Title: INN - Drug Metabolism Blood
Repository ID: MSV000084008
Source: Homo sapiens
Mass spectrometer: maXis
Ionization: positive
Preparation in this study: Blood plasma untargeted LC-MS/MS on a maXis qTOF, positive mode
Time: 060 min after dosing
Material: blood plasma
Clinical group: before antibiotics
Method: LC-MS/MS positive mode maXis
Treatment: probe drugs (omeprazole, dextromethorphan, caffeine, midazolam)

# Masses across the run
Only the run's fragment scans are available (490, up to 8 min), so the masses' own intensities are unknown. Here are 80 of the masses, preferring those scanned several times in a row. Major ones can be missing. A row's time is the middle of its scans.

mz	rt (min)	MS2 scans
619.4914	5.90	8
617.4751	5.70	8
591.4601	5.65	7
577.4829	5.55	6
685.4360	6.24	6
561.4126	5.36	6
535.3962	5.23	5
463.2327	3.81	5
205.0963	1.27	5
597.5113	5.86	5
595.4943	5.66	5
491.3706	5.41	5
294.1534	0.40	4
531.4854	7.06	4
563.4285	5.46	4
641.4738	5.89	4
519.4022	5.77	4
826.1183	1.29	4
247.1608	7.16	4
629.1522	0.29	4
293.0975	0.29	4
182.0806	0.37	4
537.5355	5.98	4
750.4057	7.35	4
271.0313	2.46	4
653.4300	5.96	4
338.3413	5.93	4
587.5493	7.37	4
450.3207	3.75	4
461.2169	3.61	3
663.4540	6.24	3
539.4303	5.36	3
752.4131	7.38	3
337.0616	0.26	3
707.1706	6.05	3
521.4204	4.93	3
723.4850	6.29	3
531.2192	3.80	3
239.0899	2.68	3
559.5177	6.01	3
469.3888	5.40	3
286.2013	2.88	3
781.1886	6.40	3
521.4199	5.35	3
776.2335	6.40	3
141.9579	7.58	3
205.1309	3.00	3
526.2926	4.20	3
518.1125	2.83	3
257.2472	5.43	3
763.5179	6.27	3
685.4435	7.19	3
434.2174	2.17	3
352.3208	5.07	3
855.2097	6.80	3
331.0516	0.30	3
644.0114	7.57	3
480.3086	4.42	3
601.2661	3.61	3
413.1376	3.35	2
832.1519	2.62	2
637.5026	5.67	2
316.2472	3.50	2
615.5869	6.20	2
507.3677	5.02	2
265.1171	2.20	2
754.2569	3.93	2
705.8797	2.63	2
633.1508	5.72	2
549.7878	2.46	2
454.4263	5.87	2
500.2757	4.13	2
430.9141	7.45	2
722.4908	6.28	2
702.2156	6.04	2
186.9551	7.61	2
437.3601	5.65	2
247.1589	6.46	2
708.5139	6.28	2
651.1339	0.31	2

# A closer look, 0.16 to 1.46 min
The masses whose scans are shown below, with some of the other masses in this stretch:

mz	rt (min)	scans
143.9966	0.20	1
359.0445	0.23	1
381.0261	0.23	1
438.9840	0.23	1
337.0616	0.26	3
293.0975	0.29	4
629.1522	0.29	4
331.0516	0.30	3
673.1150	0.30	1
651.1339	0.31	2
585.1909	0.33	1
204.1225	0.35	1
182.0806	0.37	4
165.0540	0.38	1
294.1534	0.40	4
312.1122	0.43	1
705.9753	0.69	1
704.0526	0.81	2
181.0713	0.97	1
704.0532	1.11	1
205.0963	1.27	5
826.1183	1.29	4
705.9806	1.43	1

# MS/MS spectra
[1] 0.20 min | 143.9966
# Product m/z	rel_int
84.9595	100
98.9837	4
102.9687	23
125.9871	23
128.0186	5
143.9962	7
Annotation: Reads as inorganic or metal-containing ion. Estimated probability 0.80.

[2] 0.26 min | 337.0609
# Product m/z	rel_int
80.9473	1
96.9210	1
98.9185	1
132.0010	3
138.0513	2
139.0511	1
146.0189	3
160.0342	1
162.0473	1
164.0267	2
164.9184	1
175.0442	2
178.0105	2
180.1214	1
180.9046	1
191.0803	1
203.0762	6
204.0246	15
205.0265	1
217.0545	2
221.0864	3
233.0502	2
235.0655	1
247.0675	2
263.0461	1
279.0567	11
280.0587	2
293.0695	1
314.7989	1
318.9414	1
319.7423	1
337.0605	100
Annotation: Tentative formulas, best first: C13H13N4O5S+, score 0.14.

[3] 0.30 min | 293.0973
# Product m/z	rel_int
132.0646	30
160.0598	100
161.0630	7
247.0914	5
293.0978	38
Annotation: EDTA, C10H16N2O8, [M+H]+, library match (level 2). SMILES O=C(O)CN(CCN(CC(=O)O)CC(=O)O)CC(=O)O No standard was run, so an isomer is possible.
Fragment ions: 293.0978: C10H17N2O8+ (precursor) | 247.0914: C9H15N2O6+ (loss of CH2O2) | 160.0598: C6H10NO4+ (loss of C4H7NO4) | 132.0646: C5H10NO3+ (loss of C5H7NO5)

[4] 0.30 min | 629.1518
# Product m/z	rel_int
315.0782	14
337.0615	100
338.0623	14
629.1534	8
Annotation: Tentative formulas, best first: C30H29O15+, score 0.33.

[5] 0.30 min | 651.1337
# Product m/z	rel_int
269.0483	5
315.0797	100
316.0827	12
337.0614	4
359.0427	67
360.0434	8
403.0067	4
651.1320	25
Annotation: Tentative formulas, best first: C30H28NaO15+, score 0.11.

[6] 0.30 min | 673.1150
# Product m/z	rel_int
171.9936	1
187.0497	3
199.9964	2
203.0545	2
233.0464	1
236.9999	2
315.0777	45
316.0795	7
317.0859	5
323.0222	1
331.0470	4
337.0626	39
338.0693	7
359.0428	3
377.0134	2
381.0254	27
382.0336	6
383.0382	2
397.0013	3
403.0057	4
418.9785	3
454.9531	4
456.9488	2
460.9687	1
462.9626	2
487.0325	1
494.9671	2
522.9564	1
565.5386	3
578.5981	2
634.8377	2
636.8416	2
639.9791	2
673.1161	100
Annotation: The ion at 337.0626 would be the monomer if this is a proton-bound dimer. Tentative formulas, best first: C27H30O18P+, score 0.09.

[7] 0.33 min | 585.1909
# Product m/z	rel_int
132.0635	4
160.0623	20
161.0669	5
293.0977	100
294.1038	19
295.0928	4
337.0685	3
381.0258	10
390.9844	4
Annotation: Comes out with scan 3, and the two masses fit one molecule, C10H16N2O8, as [M+H]+ there and [2M+H]+ here. So this ion is probably C20H33N4O16+.
Fragment ions: 390.9844: C6H7N4O16+ (loss of C14H26) | 293.0977: C10H17N2O8+ | 160.0623: C6H10NO4+

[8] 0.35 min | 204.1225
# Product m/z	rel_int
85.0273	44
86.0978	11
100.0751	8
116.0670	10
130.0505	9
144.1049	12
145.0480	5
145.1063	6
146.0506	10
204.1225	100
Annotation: Ion formula C9H18NO4+; adduct and structure open. Estimated probability 1.00.
Fragment ions: 204.1225: C9H18NO4+ (precursor) | 145.0480: C6H9O4+ (loss of C3H9N) | 130.0505: C5H8NO3+ (loss of C4H10O) | 100.0751: C5H10NO+ (loss of C4H8O3) | 86.0978: C5H12N+ (loss of C4H6O4) | 85.0273: C4H5O2+ (loss of C5H13NO2)

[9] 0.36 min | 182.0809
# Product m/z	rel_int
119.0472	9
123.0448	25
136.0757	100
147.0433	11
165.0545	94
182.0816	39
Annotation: [M+H]+ of Tyrosine (C9H11NO3); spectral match. NC(Cc1ccc(O)cc1)C(=O)O.
Fragment ions: 182.0816: C9H12NO3+ (precursor) | 165.0545: C9H9O3+ (loss of NH3) | 147.0433: C9H7O2+ (loss of H2O + NH3) | 136.0757: C8H10NO+ (loss of CH2O2) | 123.0448: C7H7O2+ (loss of C2H5NO)

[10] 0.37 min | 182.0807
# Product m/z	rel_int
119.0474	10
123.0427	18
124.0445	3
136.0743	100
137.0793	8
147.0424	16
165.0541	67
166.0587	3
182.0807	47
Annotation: Level 2: Tyrosine | C9H11NO3 | [M+H]+ | NC(Cc1ccc(O)cc1)C(=O)O Isomers are not excluded.
Fragment ions: 182.0807: C9H12NO3+ (precursor) | 165.0541: C9H9O3+ (loss of NH3) | 147.0424: C9H7O2+ (loss of H2O + NH3) | 136.0743: C8H10NO+ (loss of CH2O2) | 123.0427: C7H7O2+ (loss of C2H5NO) | 119.0474: C8H7O+ (loss of CH5NO2)

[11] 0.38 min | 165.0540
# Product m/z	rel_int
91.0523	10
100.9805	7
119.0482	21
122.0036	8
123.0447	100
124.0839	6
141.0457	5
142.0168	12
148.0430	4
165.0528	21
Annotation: Comes out with scan 9, and the two masses fit one molecule, C9H11NO3, as [M+H]+ there and [M+H-NH3]+ here. The ion is then C9H9O3+.
Fragment ions: 165.0528: C9H9O3+ (precursor) | 123.0447: C7H7O2+ (loss of C2H2O) | 119.0482: C8H7O+ (loss of CH2O2)

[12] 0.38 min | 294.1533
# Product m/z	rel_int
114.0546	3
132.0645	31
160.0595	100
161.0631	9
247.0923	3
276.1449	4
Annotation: C12H24NO7+; most likely C12H23NO7 as [M+H]+. No structure assigned. Estimated probability 0.77. Class: Carboxylic acids and derivatives.
Fragment ions: 276.1449: C12H22NO6+ (loss of H2O) | 160.0595: C6H10NO4+ (loss of C6H14O3) | 132.0645: C5H10NO3+ (loss of C7H14O4)

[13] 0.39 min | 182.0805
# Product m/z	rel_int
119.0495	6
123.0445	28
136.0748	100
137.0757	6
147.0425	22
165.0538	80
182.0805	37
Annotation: Tyrosine, C9H11NO3, [M+H]+, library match (level 2). SMILES NC(Cc1ccc(O)cc1)C(=O)O Regioisomers cannot be ruled out by MS2.
Fragment ions: 182.0805: C9H12NO3+ (precursor) | 165.0538: C9H9O3+ (loss of NH3) | 147.0425: C9H7O2+ (loss of H2O + NH3) | 136.0748: C8H10NO+ (loss of CH2O2) | 123.0445: C7H7O2+ (loss of C2H5NO) | 119.0495: C8H7O+ (loss of CH5NO2)

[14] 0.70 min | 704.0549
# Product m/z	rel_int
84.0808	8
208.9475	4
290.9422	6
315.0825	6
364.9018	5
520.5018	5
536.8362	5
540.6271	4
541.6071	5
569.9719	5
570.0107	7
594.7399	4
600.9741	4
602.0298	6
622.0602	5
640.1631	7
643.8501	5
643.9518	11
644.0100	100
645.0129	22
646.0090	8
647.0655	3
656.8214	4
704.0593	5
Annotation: C18H21F3N3O23+ fits the precursor's mass; [M+H]+ of C18H20F3N3O23. Structure not assigned.
Fragment ions: 704.0593: C18H21F3N3O23+ (precursor) | 646.0090: C15H15F3N3O22+ (loss of C3H6O) | 644.0100: C15H16F2N3O23+ (loss of C3H5F) | 84.0808: C5H10N+

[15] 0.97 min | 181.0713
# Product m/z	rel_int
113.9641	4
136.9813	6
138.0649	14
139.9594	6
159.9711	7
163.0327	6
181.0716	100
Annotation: Ion formula C7H9N4O2+; adduct and structure open. A better scan would help confirm this.

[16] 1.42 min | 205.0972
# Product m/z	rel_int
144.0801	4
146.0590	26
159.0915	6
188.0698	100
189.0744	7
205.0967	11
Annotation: C11H12N2O2, seen as [M+H]+. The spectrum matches Tryptophan, NC(Cc1c[nH]c2ccccc12)C(=O)O (MSI level 2). The spectrum does not separate it from O=C(O)CNCc1c[nH]c2ccccc12.
Fragment ions: 205.0967: C11H13N2O2+ (precursor) | 188.0698: C11H10NO2+ (loss of NH3) | 159.0915: C10H11N2+ (loss of CH2O2) | 146.0590: C9H8NO+ (loss of C2H5NO) | 144.0801: C10H10N+ (loss of CH3NO2)

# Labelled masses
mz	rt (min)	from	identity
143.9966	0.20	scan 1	probably an inorganic or metal-containing ion
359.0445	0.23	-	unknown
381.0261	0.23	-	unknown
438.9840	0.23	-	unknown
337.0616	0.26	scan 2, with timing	probably [M+2Na-H]+ of the molecule that gives 293.0975 (putatively EDTA), usually a lab contaminant
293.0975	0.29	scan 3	putatively EDTA, C10H16N2O8 [M+H]+, usually a lab contaminant
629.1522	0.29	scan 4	unknown
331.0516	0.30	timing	probably [M+K]+ of the molecule that gives 293.0975 (putatively EDTA), usually a lab contaminant
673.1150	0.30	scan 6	unknown
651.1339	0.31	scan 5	unknown
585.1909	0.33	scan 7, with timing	probably [2M+H]+ of the molecule that gives 293.0975 (putatively EDTA), usually a lab contaminant
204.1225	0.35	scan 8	C9H18NO4+
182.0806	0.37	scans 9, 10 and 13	putatively Tyrosine, C9H11NO3 [M+H]+
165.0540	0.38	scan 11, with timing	probably [M+H-NH3]+ of the molecule that gives 182.0806 (putatively Tyrosine)
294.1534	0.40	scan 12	probably C12H23NO7 [M+H]+
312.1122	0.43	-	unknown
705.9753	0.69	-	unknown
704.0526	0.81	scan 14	probably C18H20F3N3O23 [M+H]+
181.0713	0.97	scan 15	probably C7H9N4O2+
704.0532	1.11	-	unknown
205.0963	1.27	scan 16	putatively Tryptophan or an isomer, C11H12N2O2 [M+H]+
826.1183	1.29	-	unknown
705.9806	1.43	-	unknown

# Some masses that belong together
- At 0.29 min, 4 masses probably come from one molecule, putatively EDTA (C10H16N2O8), usually a lab contaminant: 293.0975 [M+H]+, 331.0516 [M+K]+, 337.0616 [M+2Na-H]+ and 585.1909 [2M+H]+.
- At 0.37 min, 2 masses probably come from one molecule, putatively Tyrosine (C9H11NO3): 182.0806 [M+H]+ and 165.0540 [M+H-NH3]+.